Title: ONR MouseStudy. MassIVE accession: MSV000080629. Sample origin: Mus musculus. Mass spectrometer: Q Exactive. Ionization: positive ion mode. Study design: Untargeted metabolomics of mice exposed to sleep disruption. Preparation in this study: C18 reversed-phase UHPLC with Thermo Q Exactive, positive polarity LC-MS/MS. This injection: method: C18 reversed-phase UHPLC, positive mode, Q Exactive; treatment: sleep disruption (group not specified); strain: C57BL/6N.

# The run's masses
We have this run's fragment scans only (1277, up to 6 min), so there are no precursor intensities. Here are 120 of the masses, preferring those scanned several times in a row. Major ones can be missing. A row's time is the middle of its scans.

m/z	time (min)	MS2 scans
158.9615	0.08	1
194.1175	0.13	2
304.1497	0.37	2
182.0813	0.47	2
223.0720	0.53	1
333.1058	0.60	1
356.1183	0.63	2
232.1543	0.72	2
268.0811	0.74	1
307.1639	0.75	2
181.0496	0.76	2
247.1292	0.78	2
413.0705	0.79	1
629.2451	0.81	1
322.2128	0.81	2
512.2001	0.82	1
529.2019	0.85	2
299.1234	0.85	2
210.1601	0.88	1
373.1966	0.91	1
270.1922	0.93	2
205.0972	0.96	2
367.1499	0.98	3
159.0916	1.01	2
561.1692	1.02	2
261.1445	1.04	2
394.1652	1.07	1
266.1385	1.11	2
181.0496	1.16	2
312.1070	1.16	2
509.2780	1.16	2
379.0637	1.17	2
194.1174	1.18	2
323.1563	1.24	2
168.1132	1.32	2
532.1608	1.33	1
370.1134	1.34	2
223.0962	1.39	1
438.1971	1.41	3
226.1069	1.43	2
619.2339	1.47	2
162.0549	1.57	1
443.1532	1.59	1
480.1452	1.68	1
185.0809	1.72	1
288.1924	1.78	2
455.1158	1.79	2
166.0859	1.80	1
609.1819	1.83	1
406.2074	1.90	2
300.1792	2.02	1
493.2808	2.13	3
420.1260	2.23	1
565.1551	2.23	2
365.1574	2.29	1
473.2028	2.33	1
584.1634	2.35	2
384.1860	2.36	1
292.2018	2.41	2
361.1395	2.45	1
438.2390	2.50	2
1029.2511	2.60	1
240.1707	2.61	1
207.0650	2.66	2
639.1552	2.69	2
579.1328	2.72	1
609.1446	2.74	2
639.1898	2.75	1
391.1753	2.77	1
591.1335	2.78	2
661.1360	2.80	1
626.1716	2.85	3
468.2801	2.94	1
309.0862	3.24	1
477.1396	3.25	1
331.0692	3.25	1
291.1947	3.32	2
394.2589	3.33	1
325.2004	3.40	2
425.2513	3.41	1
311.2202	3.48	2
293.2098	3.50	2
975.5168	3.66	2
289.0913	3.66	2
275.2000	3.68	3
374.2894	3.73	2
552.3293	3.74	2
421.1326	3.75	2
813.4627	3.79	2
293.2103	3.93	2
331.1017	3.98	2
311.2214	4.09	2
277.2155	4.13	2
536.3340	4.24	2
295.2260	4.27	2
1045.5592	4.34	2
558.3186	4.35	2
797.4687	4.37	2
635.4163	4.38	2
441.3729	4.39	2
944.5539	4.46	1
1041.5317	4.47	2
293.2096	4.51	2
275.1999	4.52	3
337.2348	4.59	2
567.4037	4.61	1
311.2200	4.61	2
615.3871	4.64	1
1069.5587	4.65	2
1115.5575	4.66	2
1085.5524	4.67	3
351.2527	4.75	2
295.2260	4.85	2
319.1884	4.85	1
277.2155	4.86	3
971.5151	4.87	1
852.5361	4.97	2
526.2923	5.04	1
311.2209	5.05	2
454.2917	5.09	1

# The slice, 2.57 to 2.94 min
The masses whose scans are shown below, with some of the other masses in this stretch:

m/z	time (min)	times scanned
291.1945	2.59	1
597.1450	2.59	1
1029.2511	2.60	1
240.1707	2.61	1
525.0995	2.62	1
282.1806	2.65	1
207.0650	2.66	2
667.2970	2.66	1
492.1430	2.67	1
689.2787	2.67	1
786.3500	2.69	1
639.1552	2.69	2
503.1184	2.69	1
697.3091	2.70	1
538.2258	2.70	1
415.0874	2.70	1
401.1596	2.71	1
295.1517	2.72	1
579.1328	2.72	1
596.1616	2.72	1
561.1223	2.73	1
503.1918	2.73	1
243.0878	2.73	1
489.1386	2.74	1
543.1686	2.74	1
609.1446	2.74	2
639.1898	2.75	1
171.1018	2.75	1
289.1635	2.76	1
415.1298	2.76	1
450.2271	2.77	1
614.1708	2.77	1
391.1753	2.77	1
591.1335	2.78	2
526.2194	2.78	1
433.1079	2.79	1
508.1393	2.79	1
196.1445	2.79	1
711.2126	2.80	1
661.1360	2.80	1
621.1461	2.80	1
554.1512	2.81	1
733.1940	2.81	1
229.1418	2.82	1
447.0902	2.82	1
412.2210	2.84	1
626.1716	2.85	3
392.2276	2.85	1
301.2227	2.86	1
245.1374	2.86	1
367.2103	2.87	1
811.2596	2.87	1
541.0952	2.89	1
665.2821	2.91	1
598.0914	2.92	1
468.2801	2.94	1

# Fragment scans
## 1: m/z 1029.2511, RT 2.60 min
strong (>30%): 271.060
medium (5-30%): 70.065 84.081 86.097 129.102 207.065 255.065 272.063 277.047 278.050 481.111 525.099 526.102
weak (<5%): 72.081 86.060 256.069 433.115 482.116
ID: Fragments with one fitting formula: 86.097 C5H12N+, 84.081 C5H10N+, 70.065 C4H8N+. Formula: undetermined. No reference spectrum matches.

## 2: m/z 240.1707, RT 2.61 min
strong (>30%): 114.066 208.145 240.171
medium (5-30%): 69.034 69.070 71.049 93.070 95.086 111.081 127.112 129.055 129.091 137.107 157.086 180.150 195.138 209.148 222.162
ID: Ion formula probably C12H22N3O2+.
Peak formulas, by exact mass:
69.034 C4H5O+
69.070 C5H9+
71.049 C4H7O+
93.070 C7H9+
95.086 C7H11+
111.081 C7H11O+
114.066 C4H8N3O+
127.112 C8H15O+
129.091 C7H13O2+
137.107 C8H13N2+
180.150 C10H18N3+ (loss of C2H4O2)
208.145 C11H18N3O+ (loss of CH4O)
240.171 C12H22N3O2+ precursor

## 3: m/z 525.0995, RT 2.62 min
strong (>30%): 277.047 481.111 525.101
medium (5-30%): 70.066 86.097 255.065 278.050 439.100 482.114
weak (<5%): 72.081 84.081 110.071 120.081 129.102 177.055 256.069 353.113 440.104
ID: [M+Na]+ of C24H22O12; probably Malonyldaidzin, O=C(O)CC(=O)OCC1OC(Oc2ccc3c(=O)c(-c4ccc(O)cc4)coc3c2)C(O)C(O)C1O or a near isomer.
Possible structures for C24H22O12 [M+Na]+ (probability):
Malonyldaidzin, O=C(O)CC(=O)OCC1OC(Oc2ccc3c(=O)c(-c4ccc(O)cc4)coc3c2)C(O)C(O)C1O, p=0.43
O=C(O)CC(=O)OCC1OC(Oc2cc(O)c3c(=O)c(-c4ccccc4)coc3c2)C(O)C(O)C1O, p=0.07
not listed, p=0.50
Peak formulas, by exact mass:
255.065 C15H11O4+
277.047 C15H10NaO4+
439.100 C21H20NaO9+ (loss of C3H2O3)
481.111 C23H22NaO10+ (loss of CO2)
525.101 C24H22NaO12+ precursor

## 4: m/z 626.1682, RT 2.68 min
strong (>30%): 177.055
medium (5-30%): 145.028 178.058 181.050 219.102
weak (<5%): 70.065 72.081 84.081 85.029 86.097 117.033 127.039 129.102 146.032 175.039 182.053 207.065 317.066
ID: C27H32NO16+; most likely C27H28O16 as [M+NH4]+. No structure assigned.
Peak formulas, by exact mass:
145.028 C9H5O2+
177.055 C10H9O3+
181.050 C9H9O4+
207.065 C11H11O4+
219.102 C13H15O3+
317.066 C16H13O7+

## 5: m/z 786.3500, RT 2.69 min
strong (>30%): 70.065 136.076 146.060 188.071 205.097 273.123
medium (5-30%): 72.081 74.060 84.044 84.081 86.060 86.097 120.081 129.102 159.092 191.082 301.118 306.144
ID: Fragments with one fitting formula: 120.081 C8H10N+, 86.097 C5H12N+, 86.060 C4H8NO+, 84.081 C5H10N+, 84.044 C4H6NO+, 74.060 C3H8NO+, 72.081 C4H10N+, 70.065 C4H8N+. Formula: undetermined. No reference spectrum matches.

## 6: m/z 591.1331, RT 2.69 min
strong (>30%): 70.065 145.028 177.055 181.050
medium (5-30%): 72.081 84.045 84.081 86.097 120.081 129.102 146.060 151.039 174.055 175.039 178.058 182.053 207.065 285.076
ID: Fragments with one fitting formula: 120.081 C8H10N+, 86.097 C5H12N+, 84.081 C5H10N+, 84.045 C4H6NO+, 72.081 C4H10N+, 70.065 C4H8N+. Formula: undetermined. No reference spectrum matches.

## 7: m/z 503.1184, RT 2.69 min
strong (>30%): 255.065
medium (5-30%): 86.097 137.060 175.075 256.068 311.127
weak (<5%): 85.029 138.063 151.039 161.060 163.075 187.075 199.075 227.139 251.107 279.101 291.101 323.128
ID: Comes out with scan 3, and together they fit one molecule, C24H22O12, as [M+Na]+ there and [M+H]+ here. The ion is then C24H23O12+.
Peak formulas, by exact mass:
85.029 C4H5O2+
137.060 C8H9O2+
175.075 C11H11O2+
255.065 C15H11O4+
311.127 C19H19O4+

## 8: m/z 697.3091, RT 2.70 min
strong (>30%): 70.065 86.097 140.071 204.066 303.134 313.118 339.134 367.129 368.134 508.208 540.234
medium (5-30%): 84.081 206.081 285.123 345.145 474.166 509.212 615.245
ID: Fragments with one fitting formula: 86.097 C5H12N+, 84.081 C5H10N+, 70.065 C4H8N+. Formula: undetermined. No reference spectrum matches.

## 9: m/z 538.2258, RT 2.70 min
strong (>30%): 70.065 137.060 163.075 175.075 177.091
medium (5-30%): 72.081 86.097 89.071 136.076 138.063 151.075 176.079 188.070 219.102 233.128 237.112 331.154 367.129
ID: Ion formula probably C26H36NO11+. This scan alone may not settle the call.
Peak formulas, by exact mass:
137.060 C8H9O2+
151.075 C9H11O2+
163.075 C10H11O2+
175.075 C11H11O2+
177.091 C11H13O2+
188.070 C11H10NO2+
219.102 C13H15O3+
237.112 C13H17O4+
331.154 C19H23O5+

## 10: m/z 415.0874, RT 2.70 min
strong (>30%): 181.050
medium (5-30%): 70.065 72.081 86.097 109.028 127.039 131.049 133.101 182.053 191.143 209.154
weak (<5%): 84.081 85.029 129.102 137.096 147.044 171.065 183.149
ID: Fragments with one fitting formula: 133.101 C10H13+, 86.097 C5H12N+, 72.081 C4H10N+, 70.065 C4H8N+. Candidate ion formulas, none certain: C14H21N2NaO9P+, score 0.27. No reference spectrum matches.

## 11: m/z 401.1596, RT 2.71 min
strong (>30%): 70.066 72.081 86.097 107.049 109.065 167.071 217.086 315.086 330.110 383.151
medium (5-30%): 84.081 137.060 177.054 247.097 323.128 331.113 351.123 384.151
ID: Losses from the precursor: H2O to 383.151. Fragments with one fitting formula: 109.065 C7H9O+, 86.097 C5H12N+, 84.081 C5H10N+, 72.081 C4H10N+, 70.066 C4H8N+. Candidate ion formulas, none certain: C23H21N4O3+, score 0.20. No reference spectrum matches.

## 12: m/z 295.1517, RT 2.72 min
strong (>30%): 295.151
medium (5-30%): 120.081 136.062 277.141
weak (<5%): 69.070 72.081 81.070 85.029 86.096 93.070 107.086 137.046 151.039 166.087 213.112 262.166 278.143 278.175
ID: Losses from the precursor: H2O to 277.141. Fragments with one fitting formula: 120.081 C8H10N+, 107.086 C8H11+, 93.070 C7H9+, 86.096 C5H12N+, 85.029 C4H5O2+, 81.070 C6H9+, 72.081 C4H10N+, 69.070 C5H9+. Formula: undetermined. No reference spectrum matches.

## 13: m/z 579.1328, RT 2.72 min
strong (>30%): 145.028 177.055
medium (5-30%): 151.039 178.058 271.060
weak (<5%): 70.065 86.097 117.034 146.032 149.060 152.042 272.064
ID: Ion formula probably C26H27O15+.
Peak formulas, by exact mass:
117.034 C8H5O+
145.028 C9H5O2+
151.039 C8H7O3+
177.055 C10H9O3+
271.060 C15H11O5+

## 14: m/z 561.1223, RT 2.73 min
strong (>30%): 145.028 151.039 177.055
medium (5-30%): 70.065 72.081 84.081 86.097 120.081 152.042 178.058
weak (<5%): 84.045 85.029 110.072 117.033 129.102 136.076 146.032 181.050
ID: Fragments with one fitting formula: 120.081 C8H10N+, 86.097 C5H12N+, 84.081 C5H10N+, 72.081 C4H10N+, 70.065 C4H8N+. Formula: undetermined. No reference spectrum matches.

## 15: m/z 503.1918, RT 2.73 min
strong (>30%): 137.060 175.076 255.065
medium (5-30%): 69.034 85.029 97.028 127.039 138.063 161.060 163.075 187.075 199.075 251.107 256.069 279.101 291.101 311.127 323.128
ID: Tentatively Dehydrodiconiferyl alcohol 4-O-beta-D-glucopyranoside, COc1cc(C2Oc3c(OC)cc(C=CCO)cc3C2CO)ccc1OC1OC(CO)C(O)C(O)C1O or a related isomer (C26H32O11, [M+H-H2O]+).
Possible structures for C26H32O11 [M+H-H2O]+ (probability):
Dehydrodiconiferyl alcohol 4-O-beta-D-glucopyranoside, COc1cc(C2Oc3c(OC)cc(C=CCO)cc3C2CO)ccc1OC1OC(CO)C(O)C(O)C1O, p=0.34
not listed, p=0.66
Peak formulas, by exact mass:
69.034 C4H5O+
85.029 C4H5O2+
97.028 C5H5O2+
127.039 C6H7O3+
137.060 C8H9O2+
161.060 C10H9O2+
163.075 C10H11O2+
175.076 C11H11O2+
187.075 C12H11O2+
199.075 C13H11O2+
251.107 C17H15O2+
255.065 C15H11O4+
279.101 C18H15O3+
291.101 C19H15O3+
311.127 C19H19O4+
323.128 C20H19O4+

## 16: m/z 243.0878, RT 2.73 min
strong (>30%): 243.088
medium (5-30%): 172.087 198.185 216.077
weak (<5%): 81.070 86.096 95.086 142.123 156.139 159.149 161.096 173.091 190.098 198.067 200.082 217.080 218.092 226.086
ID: [M+H]+ of C12H10N4O2, probably lumichrome, Cc1cc2nc3[nH]c(=O)[nH]c(=O)c3nc2cc1C.
Possible structures for C12H10N4O2 [M+H]+ (probability):
lumichrome, Cc1cc2nc3[nH]c(=O)[nH]c(=O)c3nc2cc1C, p=0.88
not listed, p=0.12
Peak formulas, by exact mass:
172.087 C10H10N3+ (loss of C2HNO2)
198.067 C11H8N3O+ (loss of CH3NO)
200.082 C11H10N3O+ (loss of HNCO)
216.077 C11H10N3O2+ (loss of HCN)
243.088 C12H11N4O2+ precursor

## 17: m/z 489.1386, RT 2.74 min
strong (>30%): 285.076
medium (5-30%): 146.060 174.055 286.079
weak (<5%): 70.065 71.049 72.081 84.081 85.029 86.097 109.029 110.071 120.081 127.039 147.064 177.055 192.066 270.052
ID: Ion formula probably C24H25O11+.
Possible structures for C24H24O11 [M+H]+ (probability):
COc1ccc(-c2cc(=O)c3c(O)cc(OC4OC(COC(C)=O)C(O)C(O)C4O)cc3o2)cc1, p=0.09
Acetylglycitin, COc1cc2c(=O)c(-c3ccc(O)cc3)coc2cc1OC1OC(COC(C)=O)C(O)C(O)C1O, p=0.09
not listed, p=0.82
Peak formulas, by exact mass:
285.076 C16H13O5+

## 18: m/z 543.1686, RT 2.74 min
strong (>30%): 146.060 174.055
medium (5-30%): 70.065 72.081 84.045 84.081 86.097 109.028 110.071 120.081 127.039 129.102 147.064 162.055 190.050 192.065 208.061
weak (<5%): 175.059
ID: Fragments with one fitting formula: 120.081 C8H10N+, 86.097 C5H12N+, 84.081 C5H10N+, 84.045 C4H6NO+, 72.081 C4H10N+, 70.065 C4H8N+. Formula: undetermined. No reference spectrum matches.

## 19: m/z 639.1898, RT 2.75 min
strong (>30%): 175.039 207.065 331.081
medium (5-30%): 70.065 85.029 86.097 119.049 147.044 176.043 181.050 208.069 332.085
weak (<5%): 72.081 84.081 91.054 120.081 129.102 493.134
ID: Fragments with one fitting formula: 86.097 C5H12N+, 85.029 C4H5O2+, 70.065 C4H8N+. Formula: undetermined. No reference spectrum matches.

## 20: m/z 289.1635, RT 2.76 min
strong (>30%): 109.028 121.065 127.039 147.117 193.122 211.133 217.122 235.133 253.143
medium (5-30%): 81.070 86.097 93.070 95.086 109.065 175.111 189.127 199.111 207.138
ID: Losses from the precursor: 2 H2O to 253.143, 3 H2O to 235.133. Fragments with one fitting formula: 147.117 C11H15+, 95.086 C7H11+, 93.070 C7H9+, 86.097 C5H12N+, 81.070 C6H9+. Formula: undetermined. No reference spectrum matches.

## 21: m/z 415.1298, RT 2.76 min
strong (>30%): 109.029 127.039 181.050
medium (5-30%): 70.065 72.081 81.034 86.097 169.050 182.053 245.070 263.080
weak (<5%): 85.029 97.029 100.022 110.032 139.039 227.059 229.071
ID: Fragments with one fitting formula: 86.097 C5H12N+, 81.034 C5H5O+, 72.081 C4H10N+, 70.065 C4H8N+. Formula: undetermined. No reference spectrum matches.

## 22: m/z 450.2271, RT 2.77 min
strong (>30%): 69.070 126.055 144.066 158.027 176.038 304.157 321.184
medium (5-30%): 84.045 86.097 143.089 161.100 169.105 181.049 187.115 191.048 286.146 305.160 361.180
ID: C19H36N3O7S+; most likely C19H35N3O7S as [M+H]+. No structure assigned.
Peak formulas, by exact mass:
69.070 C5H9+
84.045 C4H6NO+
86.097 C5H12N+
126.055 C6H8NO2+
143.089 C8H15S+
144.066 C6H10NO3+
158.027 C6H8NO2S+
161.100 C8H17OS+
169.105 C10H17S+
176.038 C6H10NO3S+
181.049 C9H9O4+
187.115 C10H19OS+
286.146 C14H24NO3S+
304.157 C14H26NO4S+
321.184 C14H29N2O4S+
361.180 C16H29N2O5S+ (loss of C3H7NO2)

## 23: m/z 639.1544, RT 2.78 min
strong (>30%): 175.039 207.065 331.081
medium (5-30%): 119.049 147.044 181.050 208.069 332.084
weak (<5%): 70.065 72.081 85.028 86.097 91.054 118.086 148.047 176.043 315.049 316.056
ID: The ion is C28H31O17+. This scan alone may not settle the call.
Peak formulas, by exact mass:
119.049 C8H7O+
147.044 C9H7O2+
175.039 C10H7O3+
181.050 C9H9O4+
207.065 C11H11O4+
331.081 C17H15O7+

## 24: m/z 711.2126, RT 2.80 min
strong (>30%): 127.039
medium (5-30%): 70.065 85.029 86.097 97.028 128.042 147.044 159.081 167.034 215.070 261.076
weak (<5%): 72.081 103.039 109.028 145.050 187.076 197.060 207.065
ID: The ion is C32H39O18+.
Peak formulas, by exact mass:
85.029 C4H5O2+
97.028 C5H5O2+
103.039 C4H7O3+
127.039 C6H7O3+
145.050 C6H9O4+
147.044 C9H7O2+
159.081 C11H11O+
167.034 C8H7O4+
215.070 C13H11O3+
261.076 C14H13O5+

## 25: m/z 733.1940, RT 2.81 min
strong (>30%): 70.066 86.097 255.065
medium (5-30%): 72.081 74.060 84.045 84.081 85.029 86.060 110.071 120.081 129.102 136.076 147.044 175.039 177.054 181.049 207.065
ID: Fragments with one fitting formula: 136.076 C8H10NO+, 120.081 C8H10N+, 86.097 C5H12N+, 86.060 C4H8NO+, 85.029 C4H5O2+, 84.081 C5H10N+, 84.045 C4H6NO+, 74.060 C3H8NO+, 72.081 C4H10N+, 70.066 C4H8N+. Formula: undetermined. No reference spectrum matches.

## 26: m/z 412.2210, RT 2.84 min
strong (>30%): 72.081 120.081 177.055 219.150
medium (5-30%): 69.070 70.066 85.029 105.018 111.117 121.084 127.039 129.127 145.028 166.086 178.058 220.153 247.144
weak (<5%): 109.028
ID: C23H30N3O4+; most likely C23H29N3O4 as [M+H]+. No structure assigned.
Possible structures for C23H29N3O4 [M+H]+ (probability):
Val-Phe-Phe, CC(C)C(N)C(=O)NC(Cc1ccccc1)C(=O)NC(Cc1ccccc1)C(=O)O, p=0.08
Phe-Val-Phe, CC(C)C(NC(=O)C(N)Cc1ccccc1)C(=O)NC(Cc1ccccc1)C(=O)O, p=0.04
not listed, p=0.88
Peak formulas, by exact mass:
69.070 C5H9+
70.066 C4H8N+
72.081 C4H10N+
85.029 C4H5O2+
105.018 C3H5O4+
109.028 C6H5O2+
111.117 C8H15+
120.081 C8H10N+
127.039 C6H7O3+
129.127 C8H17O+
145.028 C9H5O2+
166.086 C9H12NO2+
177.055 C10H9O3+
219.150 C13H19N2O+
247.144 C14H19N2O2+

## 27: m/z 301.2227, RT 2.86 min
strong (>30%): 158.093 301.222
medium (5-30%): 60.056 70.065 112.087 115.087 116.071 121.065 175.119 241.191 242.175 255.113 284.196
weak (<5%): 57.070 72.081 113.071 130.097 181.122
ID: C14H29N4O3+; most likely C14H28N4O3 as [M+H]+. No structure assigned.
Peak formulas, by exact mass:
57.070 C4H9+
70.065 C4H8N+
72.081 C4H10N+
112.087 C5H10N3+
113.071 C5H9N2O+
115.087 C5H11N2O+
116.071 C5H10NO2+
121.065 C8H9O+
130.097 C5H12N3O+
158.093 C6H12N3O2+
175.119 C6H15N4O2+
181.122 C11H17O2+
241.191 C13H25N2O2+ (loss of CH4N2O)
242.175 C13H24NO3+ (loss of CH5N3)
284.196 C14H26N3O3+ (loss of NH3)
301.222 C14H29N4O3+ precursor

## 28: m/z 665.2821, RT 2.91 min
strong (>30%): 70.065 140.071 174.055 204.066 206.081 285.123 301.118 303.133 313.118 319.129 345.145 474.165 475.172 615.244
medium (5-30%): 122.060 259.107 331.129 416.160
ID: C34H41N4O10+; most likely C34H40N4O10 as [M+H]+. No structure assigned. Likely class: Tetrapyrroles and derivatives.
Peak formulas, by exact mass:
70.065 C4H8N+
122.060 C7H8NO+
140.071 C7H10NO2+
174.055 C10H8NO2+
204.066 C11H10NO3+
206.081 C11H12NO3+
259.107 C14H15N2O3+
285.123 C16H17N2O3+
301.118 C16H17N2O4+
303.133 C16H19N2O4+
313.118 C17H17N2O4+
319.129 C16H19N2O5+
331.129 C17H19N2O5+
345.145 C18H21N2O5+
416.160 C24H22N3O4+
474.165 C26H24N3O6+
475.172 C23H27N2O9+
615.244 C33H35N4O8+

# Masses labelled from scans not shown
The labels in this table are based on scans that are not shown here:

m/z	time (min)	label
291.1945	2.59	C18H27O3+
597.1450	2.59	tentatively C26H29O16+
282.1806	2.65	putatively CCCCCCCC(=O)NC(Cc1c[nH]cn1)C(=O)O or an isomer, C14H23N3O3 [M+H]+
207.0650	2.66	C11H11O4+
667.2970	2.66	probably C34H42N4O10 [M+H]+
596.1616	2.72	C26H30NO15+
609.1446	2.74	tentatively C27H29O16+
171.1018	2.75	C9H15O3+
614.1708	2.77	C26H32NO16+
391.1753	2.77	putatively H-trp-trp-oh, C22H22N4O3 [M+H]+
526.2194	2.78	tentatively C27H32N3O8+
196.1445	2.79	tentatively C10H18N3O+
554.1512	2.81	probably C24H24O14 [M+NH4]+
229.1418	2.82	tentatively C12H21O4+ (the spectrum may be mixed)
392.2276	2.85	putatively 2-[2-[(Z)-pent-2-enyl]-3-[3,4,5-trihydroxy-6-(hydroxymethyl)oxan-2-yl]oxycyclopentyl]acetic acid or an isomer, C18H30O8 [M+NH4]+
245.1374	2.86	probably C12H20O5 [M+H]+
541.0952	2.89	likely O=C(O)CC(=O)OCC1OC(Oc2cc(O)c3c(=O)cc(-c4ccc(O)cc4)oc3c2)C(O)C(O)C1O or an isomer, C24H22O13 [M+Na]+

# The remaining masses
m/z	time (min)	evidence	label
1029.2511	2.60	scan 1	unknown
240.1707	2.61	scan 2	tentatively C12H22N3O2+
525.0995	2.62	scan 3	likely Malonyldaidzin or an isomer, C24H22O12 [M+Na]+
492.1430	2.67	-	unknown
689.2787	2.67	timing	probably [M+Na]+ of the molecule that gives 667.2970 (C34H42N4O10)
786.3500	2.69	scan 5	unknown
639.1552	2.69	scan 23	probably C28H31O17+
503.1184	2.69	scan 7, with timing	probably [M+H]+ of the molecule that gives 525.0995 (likely Malonyldaidzin or an isomer)
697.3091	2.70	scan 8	unknown
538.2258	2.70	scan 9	tentatively C26H36NO11+
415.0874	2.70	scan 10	unknown
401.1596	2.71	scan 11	unknown
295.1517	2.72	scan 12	unknown
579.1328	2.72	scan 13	tentatively C26H27O15+
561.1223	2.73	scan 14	unknown
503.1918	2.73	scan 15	tentatively Dehydrodiconiferyl alcohol 4-O-beta-D-glucopyranoside or an isomer, C26H32O11 [M+H-H2O]+
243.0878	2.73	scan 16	likely lumichrome, C12H10N4O2 [M+H]+
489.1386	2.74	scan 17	tentatively C24H25O11+
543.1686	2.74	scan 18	unknown
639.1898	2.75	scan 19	unknown
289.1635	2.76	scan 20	unknown
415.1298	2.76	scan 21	unknown
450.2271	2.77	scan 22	probably C19H35N3O7S [M+H]+
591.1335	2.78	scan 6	unknown
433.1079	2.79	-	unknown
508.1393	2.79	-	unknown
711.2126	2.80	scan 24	C32H39O18+
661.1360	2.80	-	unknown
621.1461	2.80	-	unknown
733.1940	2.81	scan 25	unknown
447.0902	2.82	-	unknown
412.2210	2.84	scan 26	probably C23H29N3O4 [M+H]+
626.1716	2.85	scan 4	probably C27H28O16 [M+NH4]+
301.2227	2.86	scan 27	probably C14H28N4O3 [M+H]+
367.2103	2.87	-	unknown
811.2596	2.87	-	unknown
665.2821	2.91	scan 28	probably C34H40N4O10 [M+H]+
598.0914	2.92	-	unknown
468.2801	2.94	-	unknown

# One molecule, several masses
- At 2.62 min, 2 masses probably come from one molecule, likely Malonyldaidzin or an isomer (C24H22O12): 525.0995 [M+Na]+ and 503.1184 [M+H]+.
- At 2.66 min, 2 masses probably come from one molecule, C34H42N4O10: 667.2970 [M+H]+ and 689.2787 [M+Na]+.